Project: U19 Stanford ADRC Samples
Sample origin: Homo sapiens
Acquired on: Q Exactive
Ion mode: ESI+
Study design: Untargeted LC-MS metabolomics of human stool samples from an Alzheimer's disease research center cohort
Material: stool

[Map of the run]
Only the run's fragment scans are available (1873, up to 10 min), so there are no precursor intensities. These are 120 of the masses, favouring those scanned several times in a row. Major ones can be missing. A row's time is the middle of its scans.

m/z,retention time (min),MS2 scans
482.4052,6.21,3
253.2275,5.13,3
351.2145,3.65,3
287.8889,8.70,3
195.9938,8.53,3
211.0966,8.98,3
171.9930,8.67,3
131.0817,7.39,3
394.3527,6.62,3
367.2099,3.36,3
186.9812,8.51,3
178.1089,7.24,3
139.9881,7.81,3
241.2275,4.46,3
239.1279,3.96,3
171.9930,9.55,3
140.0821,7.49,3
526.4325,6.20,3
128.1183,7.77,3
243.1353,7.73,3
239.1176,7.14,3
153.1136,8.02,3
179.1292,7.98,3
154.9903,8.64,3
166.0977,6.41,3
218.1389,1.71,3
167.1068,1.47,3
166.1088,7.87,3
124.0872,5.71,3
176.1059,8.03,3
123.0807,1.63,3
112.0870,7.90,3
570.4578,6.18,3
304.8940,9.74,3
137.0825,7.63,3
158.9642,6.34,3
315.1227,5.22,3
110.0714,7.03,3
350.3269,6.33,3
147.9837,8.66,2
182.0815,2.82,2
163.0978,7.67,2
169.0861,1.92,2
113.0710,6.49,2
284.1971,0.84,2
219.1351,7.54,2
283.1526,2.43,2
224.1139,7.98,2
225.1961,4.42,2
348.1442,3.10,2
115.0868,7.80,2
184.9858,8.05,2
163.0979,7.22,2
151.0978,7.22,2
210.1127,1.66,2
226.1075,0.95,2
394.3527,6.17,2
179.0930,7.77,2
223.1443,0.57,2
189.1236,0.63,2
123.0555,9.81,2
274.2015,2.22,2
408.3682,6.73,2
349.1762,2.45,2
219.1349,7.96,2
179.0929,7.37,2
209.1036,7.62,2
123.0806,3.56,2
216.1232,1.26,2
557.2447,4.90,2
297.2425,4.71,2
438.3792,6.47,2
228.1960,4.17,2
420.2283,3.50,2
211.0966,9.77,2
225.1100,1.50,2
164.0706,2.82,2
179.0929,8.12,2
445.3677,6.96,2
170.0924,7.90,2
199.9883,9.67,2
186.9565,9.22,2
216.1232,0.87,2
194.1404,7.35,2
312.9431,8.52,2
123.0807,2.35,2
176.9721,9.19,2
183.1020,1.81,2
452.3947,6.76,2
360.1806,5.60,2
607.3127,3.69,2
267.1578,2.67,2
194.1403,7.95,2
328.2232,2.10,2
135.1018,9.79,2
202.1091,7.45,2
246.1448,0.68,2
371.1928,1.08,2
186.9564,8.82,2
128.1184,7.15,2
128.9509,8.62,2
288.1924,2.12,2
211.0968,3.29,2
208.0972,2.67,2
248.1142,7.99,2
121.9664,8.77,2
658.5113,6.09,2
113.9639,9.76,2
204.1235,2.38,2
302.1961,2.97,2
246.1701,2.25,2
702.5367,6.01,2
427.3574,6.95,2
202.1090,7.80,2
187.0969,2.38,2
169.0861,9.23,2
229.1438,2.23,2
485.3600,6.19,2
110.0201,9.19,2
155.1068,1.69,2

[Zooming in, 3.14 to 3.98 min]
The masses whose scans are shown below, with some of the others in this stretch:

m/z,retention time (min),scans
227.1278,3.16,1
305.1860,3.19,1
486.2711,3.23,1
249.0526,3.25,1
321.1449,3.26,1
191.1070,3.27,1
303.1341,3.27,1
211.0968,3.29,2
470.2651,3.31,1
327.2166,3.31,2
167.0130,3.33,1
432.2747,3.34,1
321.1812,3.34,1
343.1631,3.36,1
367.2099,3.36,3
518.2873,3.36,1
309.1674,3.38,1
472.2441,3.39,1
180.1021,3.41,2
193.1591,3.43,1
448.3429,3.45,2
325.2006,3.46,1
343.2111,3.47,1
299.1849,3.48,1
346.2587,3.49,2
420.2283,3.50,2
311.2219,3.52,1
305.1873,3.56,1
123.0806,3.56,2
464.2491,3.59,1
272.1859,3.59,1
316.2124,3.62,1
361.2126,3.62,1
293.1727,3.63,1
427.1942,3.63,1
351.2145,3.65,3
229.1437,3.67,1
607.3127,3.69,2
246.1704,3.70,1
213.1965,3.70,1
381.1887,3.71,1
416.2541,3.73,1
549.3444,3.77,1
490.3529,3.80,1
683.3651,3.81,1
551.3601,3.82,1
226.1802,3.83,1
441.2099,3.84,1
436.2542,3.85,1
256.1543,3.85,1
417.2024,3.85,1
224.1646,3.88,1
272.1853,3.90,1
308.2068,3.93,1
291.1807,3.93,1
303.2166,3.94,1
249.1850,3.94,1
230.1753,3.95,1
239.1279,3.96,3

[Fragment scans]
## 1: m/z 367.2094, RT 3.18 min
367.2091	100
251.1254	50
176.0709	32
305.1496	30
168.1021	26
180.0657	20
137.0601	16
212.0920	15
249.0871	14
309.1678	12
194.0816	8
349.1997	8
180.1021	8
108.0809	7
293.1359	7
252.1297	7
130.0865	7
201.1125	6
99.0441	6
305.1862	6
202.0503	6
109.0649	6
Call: Tentative composition C18H32NaO6+. A better scan would help confirm this.

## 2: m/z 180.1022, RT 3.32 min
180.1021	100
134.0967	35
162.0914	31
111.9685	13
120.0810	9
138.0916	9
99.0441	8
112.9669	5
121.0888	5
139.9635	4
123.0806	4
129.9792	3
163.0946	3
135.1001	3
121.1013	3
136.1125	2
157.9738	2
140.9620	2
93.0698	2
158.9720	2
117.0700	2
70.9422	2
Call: C10H14NO2+; most likely C10H13NO2 as [M+H]+. No structure assigned. Estimated probability 0.94.
Annotated peaks:
180.1021: C10H14NO2+ (precursor)
162.0914: C10H12NO+ (H2O lost)
138.0916: C8H12NO+ (C2H2O lost)
136.1125: C9H14N+ (CO2 lost)
134.0967: C9H12N+ (CH2O2 lost)
123.0806: C8H11O+ (C2H3NO lost)
121.1013: C9H13+ (CHNO2 lost)
121.0888: C8H11N+•
120.0810: C8H10N+ (C2H4O2 lost)
117.0700: C9H9+ (CH5NO2 lost)
99.0441: C5H7O2+ (C5H7N lost)
93.0698: C7H9+ (C3H5NO2 lost)

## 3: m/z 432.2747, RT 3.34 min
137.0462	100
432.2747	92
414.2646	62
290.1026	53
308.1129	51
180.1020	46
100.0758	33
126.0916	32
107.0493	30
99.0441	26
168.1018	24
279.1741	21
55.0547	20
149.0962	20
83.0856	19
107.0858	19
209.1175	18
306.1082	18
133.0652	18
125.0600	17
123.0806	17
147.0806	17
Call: Tentative composition C25H38NO5+. Estimated probability 0.83.
Annotated peaks:
432.2747: C25H38NO5+ (precursor)
414.2646: C25H36NO4+ (H2O lost)
290.1026: C15H16NO5+
209.1175: C12H17O3+
180.1020: C10H14NO2+
168.1018: C9H14NO2+
149.0962: C10H13O+
147.0806: C10H11O+
133.0652: C9H9O+
126.0916: C7H12NO+
125.0600: C7H9O2+
123.0806: C8H11O+
107.0858: C8H11+
107.0493: C7H7O+
100.0758: C5H10NO+
99.0441: C5H7O2+
83.0856: C6H11+
55.0547: C4H7+

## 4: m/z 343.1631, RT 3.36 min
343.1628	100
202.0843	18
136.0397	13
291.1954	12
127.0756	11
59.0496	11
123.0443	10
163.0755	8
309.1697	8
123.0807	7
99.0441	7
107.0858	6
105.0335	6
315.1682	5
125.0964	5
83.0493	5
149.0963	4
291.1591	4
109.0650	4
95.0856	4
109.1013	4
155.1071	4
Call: C17H24N2NaO4+; most likely C17H24N2O4 as [M+Na]+. No structure assigned. Another ion of the same compound would help confirm this. Estimated probability 0.85.
Annotated peaks:
343.1628: C17H24N2NaO4+ (precursor)
315.1682: C16H24N2NaO3+ (CO lost)
291.1591: C17H23O4+ (HN2Na lost)
202.0843: C10H13NNaO2+
163.0755: C10H11O2+
155.1071: C9H15O2+
149.0963: C10H13O+
136.0397: C7H6NO2+
127.0756: C7H11O2+
125.0964: C8H13O+
123.0807: C8H11O+
123.0443: C7H7O2+
109.1013: C8H13+
109.0650: C7H9O+
107.0858: C8H11+
105.0335: C7H5O+
99.0441: C5H7O2+
95.0856: C7H11+
83.0493: C5H7O+
59.0496: C3H7O+

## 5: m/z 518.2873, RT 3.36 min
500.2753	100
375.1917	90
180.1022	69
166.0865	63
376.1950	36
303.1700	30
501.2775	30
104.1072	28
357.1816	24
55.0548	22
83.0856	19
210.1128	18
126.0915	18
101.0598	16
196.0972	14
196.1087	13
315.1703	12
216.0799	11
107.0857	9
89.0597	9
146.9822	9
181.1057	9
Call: Losses from the precursor: H2O to 500.2753. Formula candidates: C27H40N3O7+ 0.55. The first would be C27H39N3O7 as [M+H]+. Assuming C27H40N3O7+: fragment formulas: 500.2753 C27H38N3O6+, 375.1917 C20H27N2O5+, 357.1816 C20H25N2O4+, 315.1703 C18H23N2O3+, 303.1700 C17H23N2O3+, 210.1128 C11H16NO3+, 196.1087 C9H14N3O2+, 196.0972 C10H14NO3+, 180.1022 C10H14NO2+, 166.0865 C9H12NO2+, 126.0915 C7H12NO+, 107.0857 C8H11+, 104.1072 C5H14NO+, 101.0598 C5H9O2+, 83.0856 C6H11+, 55.0548 C4H7+. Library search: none.

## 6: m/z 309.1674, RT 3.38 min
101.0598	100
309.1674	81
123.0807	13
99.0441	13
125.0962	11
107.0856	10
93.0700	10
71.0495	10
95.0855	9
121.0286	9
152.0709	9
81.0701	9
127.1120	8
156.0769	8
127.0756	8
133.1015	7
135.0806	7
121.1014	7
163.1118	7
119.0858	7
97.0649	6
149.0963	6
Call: Tentative composition C15H26NaO5+. The call may need more than this one scan. Estimated probability 0.59.
Annotated peaks:
309.1674: C15H26NaO5+ (precursor)
163.1118: C11H15O+
149.0963: C10H13O+
135.0806: C9H11O+
133.1015: C10H13+
127.1120: C8H15O+
127.0756: C7H11O2+
125.0962: C8H13O+
123.0807: C8H11O+
121.1014: C9H13+
121.0286: C7H5O2+
119.0858: C9H11+
107.0856: C8H11+
101.0598: C5H9O2+
99.0441: C5H7O2+
97.0649: C6H9O+
95.0855: C7H11+
93.0700: C7H9+
81.0701: C6H9+
71.0495: C4H7O+

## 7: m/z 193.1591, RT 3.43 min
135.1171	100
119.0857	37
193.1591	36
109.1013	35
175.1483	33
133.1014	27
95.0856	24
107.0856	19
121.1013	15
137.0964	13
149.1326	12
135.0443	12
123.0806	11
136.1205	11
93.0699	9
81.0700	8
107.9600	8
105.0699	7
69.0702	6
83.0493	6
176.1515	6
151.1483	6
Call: The ion is C13H21O+. Estimated probability 1.00.
Annotated peaks:
193.1591: C13H21O+ (precursor)
175.1483: C13H19+ (H2O lost)
151.1483: C11H19+ (C2H2O lost)
149.1326: C11H17+ (C2H4O lost)
137.0964: C9H13O+ (C4H8 lost)
135.1171: C10H15+ (C3H6O lost)
133.1014: C10H13+ (C3H8O lost)
123.0806: C8H11O+ (C5H10 lost)
121.1013: C9H13+ (C4H8O lost)
119.0857: C9H11+ (C4H10O lost)
109.1013: C8H13+ (C5H8O lost)
107.0856: C8H11+ (C5H10O lost)
105.0699: C8H9+ (C5H12O lost)
95.0856: C7H11+ (C6H10O lost)
93.0699: C7H9+
83.0493: C5H7O+
81.0700: C6H9+
69.0702: C5H9+

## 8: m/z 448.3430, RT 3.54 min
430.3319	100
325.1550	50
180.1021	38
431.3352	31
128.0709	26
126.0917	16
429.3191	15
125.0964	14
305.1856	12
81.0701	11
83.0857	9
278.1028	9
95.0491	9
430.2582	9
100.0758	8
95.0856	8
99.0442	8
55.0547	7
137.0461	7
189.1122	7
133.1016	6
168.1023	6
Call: The ion is C27H46NO4+. Estimated probability 0.99.
Annotated peaks:
430.3319: C27H44NO3+ (H2O lost)
189.1122: C9H17O4+
180.1021: C10H14NO2+
168.1023: C9H14NO2+
133.1016: C10H13+
128.0709: C6H10NO2+
126.0917: C7H12NO+
125.0964: C8H13O+
100.0758: C5H10NO+
99.0442: C5H7O2+
95.0856: C7H11+
95.0491: C6H7O+
83.0857: C6H11+
81.0701: C6H9+
55.0547: C4H7+

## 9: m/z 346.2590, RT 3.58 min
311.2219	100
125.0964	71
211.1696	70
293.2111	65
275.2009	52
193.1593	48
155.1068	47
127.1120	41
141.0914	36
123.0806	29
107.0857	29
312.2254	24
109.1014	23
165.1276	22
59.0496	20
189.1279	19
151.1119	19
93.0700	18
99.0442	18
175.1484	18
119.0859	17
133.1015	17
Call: C18H36NO5+; most likely C18H32O5 as [M+NH4]+. No structure assigned. Estimated probability 0.91.
Annotated peaks:
311.2219: C18H31O4+ (H2O + NH3 lost)
293.2111: C18H29O3+ (2 H2O + NH3 lost)
275.2009: C18H27O2+
211.1696: C13H23O2+
189.1279: C13H17O+
175.1484: C13H19+
165.1276: C11H17O+
155.1068: C9H15O2+
151.1119: C10H15O+
141.0914: C8H13O2+
133.1015: C10H13+
127.1120: C8H15O+
125.0964: C8H13O+
123.0806: C8H11O+
119.0859: C9H11+
109.1014: C8H13+
107.0857: C8H11+
99.0442: C5H7O2+
93.0700: C7H9+
59.0496: C3H7O+

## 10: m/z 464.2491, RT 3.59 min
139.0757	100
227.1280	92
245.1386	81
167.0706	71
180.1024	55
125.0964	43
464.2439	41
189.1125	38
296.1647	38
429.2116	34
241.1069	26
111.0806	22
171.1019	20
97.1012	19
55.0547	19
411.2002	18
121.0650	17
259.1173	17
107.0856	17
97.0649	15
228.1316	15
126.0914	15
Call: The ion is C21H38NO10+. Estimated probability 0.99.
Annotated peaks:
429.2116: C21H33O9+ (H2O + NH3 lost)
411.2002: C21H31O8+ (2 H2O + NH3 lost)
259.1173: C12H19O6+
245.1386: C12H21O5+
241.1069: C12H17O5+
227.1280: C12H19O4+
189.1125: C9H17O4+
180.1024: C10H14NO2+
171.1019: C9H15O3+
167.0706: C9H11O3+
139.0757: C8H11O2+
125.0964: C8H13O+
121.0650: C8H9O+
111.0806: C7H11O+
107.0856: C8H11+
97.1012: C7H13+
97.0649: C6H9O+
55.0547: C4H7+

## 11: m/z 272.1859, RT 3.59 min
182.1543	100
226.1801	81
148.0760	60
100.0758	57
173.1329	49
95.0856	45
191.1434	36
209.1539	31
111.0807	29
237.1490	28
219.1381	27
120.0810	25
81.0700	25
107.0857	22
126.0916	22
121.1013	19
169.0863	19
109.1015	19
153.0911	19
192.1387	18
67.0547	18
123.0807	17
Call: The ion is C14H26NO4+. Estimated probability 0.99.
Annotated peaks:
237.1490: C14H21O3+ (H2O + NH3 lost)
226.1801: C13H24NO2+ (CH2O2 lost)
219.1381: C14H19O2+ (2 H2O + NH3 lost)
209.1539: C13H21O2+ (CH5NO2 lost)
192.1387: C12H18NO+
191.1434: C13H19O+
182.1543: C11H20NO+ (C3H6O3 lost)
173.1329: C13H17+
169.0863: C9H13O3+
153.0911: C9H13O2+
148.0760: C9H10NO+
126.0916: C7H12NO+
123.0807: C8H11O+
121.1013: C9H13+
120.0810: C8H10N+
111.0807: C7H11O+
109.1015: C8H13+
107.0857: C8H11+
100.0758: C5H10NO+
95.0856: C7H11+
81.0700: C6H9+
67.0547: C5H7+

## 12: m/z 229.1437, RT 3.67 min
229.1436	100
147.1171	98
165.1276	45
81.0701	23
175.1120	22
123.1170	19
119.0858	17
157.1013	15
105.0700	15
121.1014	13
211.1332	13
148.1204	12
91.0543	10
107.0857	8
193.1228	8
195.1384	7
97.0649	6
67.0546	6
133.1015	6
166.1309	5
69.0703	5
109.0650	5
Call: Level 3: C12H20O4 | [M+H]+ | FA 12:2;O2 or isomer. The places of the oxygens and of any double bond are not determined. Compound class: fatty acid.
Annotated peaks:
229.1436: C12H21O4+ (precursor)
193.1228: C12H17O2+ (2 H2O lost)
175.1120: C12H15O+ (3 H2O lost)
165.1276: C11H17O+ (CH2O2 + H2O lost)
157.1013: C12H13+
147.1171: C11H15+
133.1015: C10H13+
123.1170: C9H15+
121.1014: C9H13+
119.0858: C9H11+
109.0650: C7H9O+
107.0857: C8H11+
105.0700: C8H9+
97.0649: C6H9O+
91.0543: C7H7+
81.0701: C6H9+
69.0703: C5H9+
67.0546: C5H7+

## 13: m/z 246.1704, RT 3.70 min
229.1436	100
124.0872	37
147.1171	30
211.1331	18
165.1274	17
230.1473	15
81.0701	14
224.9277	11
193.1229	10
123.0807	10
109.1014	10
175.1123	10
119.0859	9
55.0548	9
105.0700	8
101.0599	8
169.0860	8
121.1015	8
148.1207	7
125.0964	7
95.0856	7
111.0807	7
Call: Appears at about the same time as scan 12, and together they fit one molecule, C12H20O4, as [M+H]+ there and [M+NH4]+ here. So this ion is probably C12H24NO4+.
Annotated peaks:
229.1436: C12H21O4+ (NH3 lost)
211.1331: C12H19O3+ (H2O + NH3 lost)
193.1229: C12H17O2+ (2 H2O + NH3 lost)
175.1123: C12H15O+
169.0860: C9H13O3+
165.1274: C11H17O+
147.1171: C11H15+
125.0964: C8H13O+
123.0807: C8H11O+
121.1015: C9H13+
119.0859: C9H11+
111.0807: C7H11O+
109.1014: C8H13+
105.0700: C8H9+
101.0599: C5H9O2+
95.0856: C7H11+
81.0701: C6H9+
55.0548: C4H7+

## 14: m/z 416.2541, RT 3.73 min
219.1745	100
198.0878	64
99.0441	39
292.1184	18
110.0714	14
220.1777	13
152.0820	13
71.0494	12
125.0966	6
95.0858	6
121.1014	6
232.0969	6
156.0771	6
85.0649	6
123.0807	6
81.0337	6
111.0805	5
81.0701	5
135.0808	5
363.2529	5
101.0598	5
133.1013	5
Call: C23H34N3O4+; most likely C23H33N3O4 as [M+H]+. No structure assigned. Estimated probability 0.73.
Annotated peaks:
232.0969: C13H14NO3+
219.1745: C15H23O+
198.0878: C8H12N3O3+
156.0771: C6H10N3O2+
152.0820: C7H10N3O+
135.0808: C9H11O+
133.1013: C10H13+
125.0966: C8H13O+
123.0807: C8H11O+
121.1014: C9H13+
111.0805: C7H11O+
110.0714: C5H8N3+
101.0598: C5H9O2+
99.0441: C5H7O2+
95.0858: C7H11+
85.0649: C5H9O+
81.0701: C6H9+
81.0337: C5H5O+
71.0494: C4H7O+
Candidates for C23H33N3O4 [M+H]+, with the chance of each:
0.11 CC(=O)NC(Cc1cncn1Cc1cc(C(C)(C)C)c(O)c(C(C)(C)C)c1)C(=O)O (in silico)
0.04 CC(=O)NC(Cc1cn(Cc2cc(C(C)(C)C)c(O)c(C(C)(C)C)c2)cn1)C(=O)O (in silico)
0.85 other

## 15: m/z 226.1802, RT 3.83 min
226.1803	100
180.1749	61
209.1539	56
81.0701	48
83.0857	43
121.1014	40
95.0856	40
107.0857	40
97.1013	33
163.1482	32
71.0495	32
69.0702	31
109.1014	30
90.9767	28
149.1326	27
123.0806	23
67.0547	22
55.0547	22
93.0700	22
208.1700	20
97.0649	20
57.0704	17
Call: The ion is C13H24NO2+. Estimated probability 0.98.
Annotated peaks:
226.1803: C13H24NO2+ (precursor)
209.1539: C13H21O2+ (NH3 lost)
208.1700: C13H22NO+ (H2O lost)
180.1749: C12H22N+ (CH2O2 lost)
163.1482: C12H19+ (CH5NO2 lost)
149.1326: C11H17+ (C2H7NO2 lost)
123.0806: C8H11O+
121.1014: C9H13+
109.1014: C8H13+
107.0857: C8H11+
97.1013: C7H13+
97.0649: C6H9O+
95.0856: C7H11+
93.0700: C7H9+
83.0857: C6H11+
81.0701: C6H9+
71.0495: C4H7O+
69.0702: C5H9+
67.0547: C5H7+
57.0704: C4H9+
55.0547: C4H7+

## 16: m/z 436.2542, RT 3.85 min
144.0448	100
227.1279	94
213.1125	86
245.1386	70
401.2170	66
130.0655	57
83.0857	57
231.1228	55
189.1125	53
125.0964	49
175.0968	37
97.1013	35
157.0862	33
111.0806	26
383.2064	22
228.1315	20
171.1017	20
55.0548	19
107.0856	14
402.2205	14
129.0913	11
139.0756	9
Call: The ion is C20H38NO9+. Estimated probability 0.99. Class: Glycerolipids.
Annotated peaks:
401.2170: C20H33O8+ (H2O + NH3 lost)
383.2064: C20H31O7+ (2 H2O + NH3 lost)
245.1386: C12H21O5+
231.1228: C11H19O5+
227.1279: C12H19O4+
213.1125: C11H17O4+
189.1125: C9H17O4+
175.0968: C8H15O4+
171.1017: C9H15O3+
157.0862: C8H13O3+
139.0756: C8H11O2+
129.0913: C7H13O2+
125.0964: C8H13O+
111.0806: C7H11O+
107.0856: C8H11+
97.1013: C7H13+
83.0857: C6H11+
55.0548: C4H7+

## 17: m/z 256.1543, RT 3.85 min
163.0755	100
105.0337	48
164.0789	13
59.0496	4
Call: The ion is C13H22NO4+. Estimated probability 1.00. Class: Benzene and substituted derivatives.
Annotated peaks:
163.0755: C10H11O2+
105.0337: C7H5O+
59.0496: C3H7O+

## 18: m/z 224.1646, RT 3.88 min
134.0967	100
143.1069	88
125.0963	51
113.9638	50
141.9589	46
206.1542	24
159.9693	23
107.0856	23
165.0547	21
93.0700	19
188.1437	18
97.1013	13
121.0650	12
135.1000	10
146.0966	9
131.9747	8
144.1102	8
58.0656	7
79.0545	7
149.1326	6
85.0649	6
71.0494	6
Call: C13H22NO2+; most likely C13H21NO2 as [M+H]+. No structure assigned. Estimated probability 0.96.
Annotated peaks:
206.1542: C13H20NO+ (H2O lost)
188.1437: C13H18N+ (2 H2O lost)
149.1326: C11H17+ (C2H5NO2 lost)
146.0966: C10H12N+
143.1069: C8H15O2+ (C5H7N lost)
134.0967: C9H12N+ (C4H10O2 lost)
125.0963: C8H13O+ (C5H9NO lost)
121.0650: C8H9O+
107.0856: C8H11+
97.1013: C7H13+
93.0700: C7H9+
85.0649: C5H9O+
79.0545: C6H7+
71.0494: C4H7O+
58.0656: C3H8N+

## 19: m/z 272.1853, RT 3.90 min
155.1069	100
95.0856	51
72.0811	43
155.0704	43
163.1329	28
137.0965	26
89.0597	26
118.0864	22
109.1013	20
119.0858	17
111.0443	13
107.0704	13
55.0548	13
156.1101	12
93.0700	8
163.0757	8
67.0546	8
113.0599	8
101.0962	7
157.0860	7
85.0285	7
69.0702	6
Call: The ion is C14H26NO4+. Estimated probability 0.98.
Annotated peaks:
163.1329: C8H19O3+
157.0860: C8H13O3+
155.1069: C9H15O2+
155.0704: C8H11O3+
137.0965: C9H13O+
119.0858: C9H11+
113.0599: C6H9O2+
111.0443: C6H7O2+
109.1013: C8H13+
107.0704: C4H11O3+
101.0962: C6H13O+
95.0856: C7H11+
93.0700: C7H9+
85.0285: C4H5O2+
69.0702: C5H9+
67.0546: C5H7+
55.0548: C4H7+

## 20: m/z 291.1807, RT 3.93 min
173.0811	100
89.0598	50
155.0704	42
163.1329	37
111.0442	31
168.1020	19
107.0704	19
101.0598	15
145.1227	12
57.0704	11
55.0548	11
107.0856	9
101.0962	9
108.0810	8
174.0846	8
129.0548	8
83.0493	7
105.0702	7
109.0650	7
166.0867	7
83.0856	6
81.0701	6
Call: C14H27O6+; most likely C14H26O6 as [M+H]+. No structure assigned. Estimated probability 0.96.
Annotated peaks:
173.0811: C8H13O4+
163.1329: C8H19O3+
155.0704: C8H11O3+
145.1227: C8H17O2+
129.0548: C6H9O3+
111.0442: C6H7O2+
109.0650: C7H9O+
107.0856: C8H11+
107.0704: C4H11O3+
105.0702: C8H9+
101.0962: C6H13O+
101.0598: C5H9O2+
89.0598: C4H9O2+
83.0856: C6H11+
83.0493: C5H7O+
81.0701: C6H9+
57.0704: C4H9+
55.0548: C4H7+
Candidates for C14H26O6 [M+H]+, with the chance of each:
0.46 6-[2-(2-butoxyethoxy)ethoxy]-6-oxohexanoic acid, CCCCOCCOCCOC(=O)CCCCC(=O)O
0.54 other

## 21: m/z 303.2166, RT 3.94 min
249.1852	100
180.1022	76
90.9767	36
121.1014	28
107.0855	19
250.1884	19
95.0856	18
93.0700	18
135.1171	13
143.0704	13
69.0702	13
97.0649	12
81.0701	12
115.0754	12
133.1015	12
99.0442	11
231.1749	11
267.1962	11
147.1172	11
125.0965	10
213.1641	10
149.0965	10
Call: C16H31O5+; most likely C16H30O5 as [M+H]+. No structure assigned. Estimated probability 0.94. Class: Fatty Acyls.
Annotated peaks:
267.1962: C16H27O3+ (2 H2O lost)
249.1852: C16H25O2+ (3 H2O lost)
231.1749: C16H23O+
213.1641: C16H21+
149.0965: C10H13O+
147.1172: C11H15+
143.0704: C7H11O3+
135.1171: C10H15+
133.1015: C10H13+
125.0965: C8H13O+
121.1014: C9H13+
115.0754: C6H11O2+
107.0855: C8H11+
99.0442: C5H7O2+
97.0649: C6H9O+
95.0856: C7H11+
93.0700: C7H9+
81.0701: C6H9+
69.0702: C5H9+

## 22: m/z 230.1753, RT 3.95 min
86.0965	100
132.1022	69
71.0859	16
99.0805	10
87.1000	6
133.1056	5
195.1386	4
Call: C12H24NO3+; most likely C12H23NO3 as [M+H]+. No structure assigned. Estimated probability 0.97. Class: Carboxylic acids and derivatives.
Annotated peaks:
195.1386: C12H19O2+ (H2O + NH3 lost)
132.1022: C6H14NO2+ (C6H10O lost)
99.0805: C6H11O+
86.0965: C5H12N+
71.0859: C5H11+

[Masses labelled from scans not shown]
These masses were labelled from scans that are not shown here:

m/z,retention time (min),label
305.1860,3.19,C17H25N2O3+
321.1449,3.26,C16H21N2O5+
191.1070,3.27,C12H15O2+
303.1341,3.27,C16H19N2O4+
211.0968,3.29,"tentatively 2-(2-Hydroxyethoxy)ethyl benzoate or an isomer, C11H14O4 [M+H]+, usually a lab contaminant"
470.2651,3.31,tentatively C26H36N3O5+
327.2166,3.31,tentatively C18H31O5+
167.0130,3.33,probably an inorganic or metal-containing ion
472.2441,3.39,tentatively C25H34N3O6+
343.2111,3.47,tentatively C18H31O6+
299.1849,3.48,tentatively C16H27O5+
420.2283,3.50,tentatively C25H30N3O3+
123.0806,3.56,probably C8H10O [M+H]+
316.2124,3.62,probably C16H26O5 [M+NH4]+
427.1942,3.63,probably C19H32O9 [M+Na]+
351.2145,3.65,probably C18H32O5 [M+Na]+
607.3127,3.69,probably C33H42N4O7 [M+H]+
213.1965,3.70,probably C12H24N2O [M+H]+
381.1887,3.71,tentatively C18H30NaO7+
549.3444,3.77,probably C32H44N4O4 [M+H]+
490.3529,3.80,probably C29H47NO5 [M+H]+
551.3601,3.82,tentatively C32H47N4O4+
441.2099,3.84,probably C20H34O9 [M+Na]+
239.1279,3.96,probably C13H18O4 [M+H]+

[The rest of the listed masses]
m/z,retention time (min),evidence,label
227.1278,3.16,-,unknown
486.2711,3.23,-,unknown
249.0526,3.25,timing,"probably [M+K]+ of the molecule that gives 211.0968 (tentatively 2-(2-Hydroxyethoxy)ethyl benzoate or an isomer), usually a lab contaminant"
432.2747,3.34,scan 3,tentatively C25H38NO5+
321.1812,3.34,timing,probably [M+H]+ of the molecule that gives 343.1631 (C17H24N2O4)
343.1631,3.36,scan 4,probably C17H24N2O4 [M+Na]+
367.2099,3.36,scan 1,tentatively C18H32NaO6+
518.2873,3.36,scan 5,unknown
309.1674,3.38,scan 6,tentatively C15H26NaO5+
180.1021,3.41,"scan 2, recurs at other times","probably C10H13NO2 [M+H]+ (perhaps background, or a peak's tail)"
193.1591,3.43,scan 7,C13H21O+
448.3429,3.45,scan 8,C27H46NO4+
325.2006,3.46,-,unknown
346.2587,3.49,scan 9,probably C18H32O5 [M+NH4]+
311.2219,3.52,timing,probably [M+H-H2O]+ of the molecule that gives 346.2587 (C18H32O5)
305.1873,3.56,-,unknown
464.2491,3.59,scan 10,C21H38NO10+
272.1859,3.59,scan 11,C14H26NO4+
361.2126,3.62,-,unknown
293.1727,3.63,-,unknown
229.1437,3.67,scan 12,"tentatively FA 12:2;O2 or an isomer, C12H20O4 [M+H]+"
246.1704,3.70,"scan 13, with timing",probably [M+NH4]+ of the molecule that gives 229.1437 (tentatively FA 12:2;O2 or an isomer)
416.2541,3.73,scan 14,probably C23H33N3O4 [M+H]+
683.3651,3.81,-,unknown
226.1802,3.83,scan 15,C13H24NO2+
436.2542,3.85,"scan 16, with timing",probably [M+NH4]+ of the molecule that gives 441.2099 (C20H34O9)
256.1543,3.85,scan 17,C13H22NO4+
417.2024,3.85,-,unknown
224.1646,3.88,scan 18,probably C13H21NO2 [M+H]+
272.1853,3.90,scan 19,C14H26NO4+
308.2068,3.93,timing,probably [M+NH4]+ of the molecule that gives 291.1807 (C14H26O6)
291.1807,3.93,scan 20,probably C14H26O6 [M+H]+
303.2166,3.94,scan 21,probably C16H30O5 [M+H]+
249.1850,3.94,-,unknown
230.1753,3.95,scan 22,probably C12H23NO3 [M+H]+

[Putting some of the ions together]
- At 3.29 min, 2 masses probably come from one molecule, tentatively 2-(2-Hydroxyethoxy)ethyl benzoate or an isomer (C11H14O4), usually a lab contaminant: 211.0968 [M+H]+ and 249.0526 [M+K]+.
- At 3.36 min, 2 masses probably come from one molecule, C17H24N2O4: 343.1631 [M+Na]+ and 321.1812 [M+H]+.
- At 3.49 min, 2 masses probably come from one molecule, C18H32O5: 346.2587 [M+NH4]+ and 311.2219 [M+H-H2O]+.
- At 3.67 min, 2 masses probably come from one molecule, tentatively FA 12:2;O2 or an isomer (C12H20O4): 229.1437 [M+H]+ and 246.1704 [M+NH4]+.
- At 3.84 min, 2 masses probably come from one molecule, C20H34O9: 441.2099 [M+Na]+ and 436.2542 [M+NH4]+.
- At 3.93 min, 2 masses probably come from one molecule, C14H26O6: 291.1807 [M+H]+ and 308.2068 [M+NH4]+.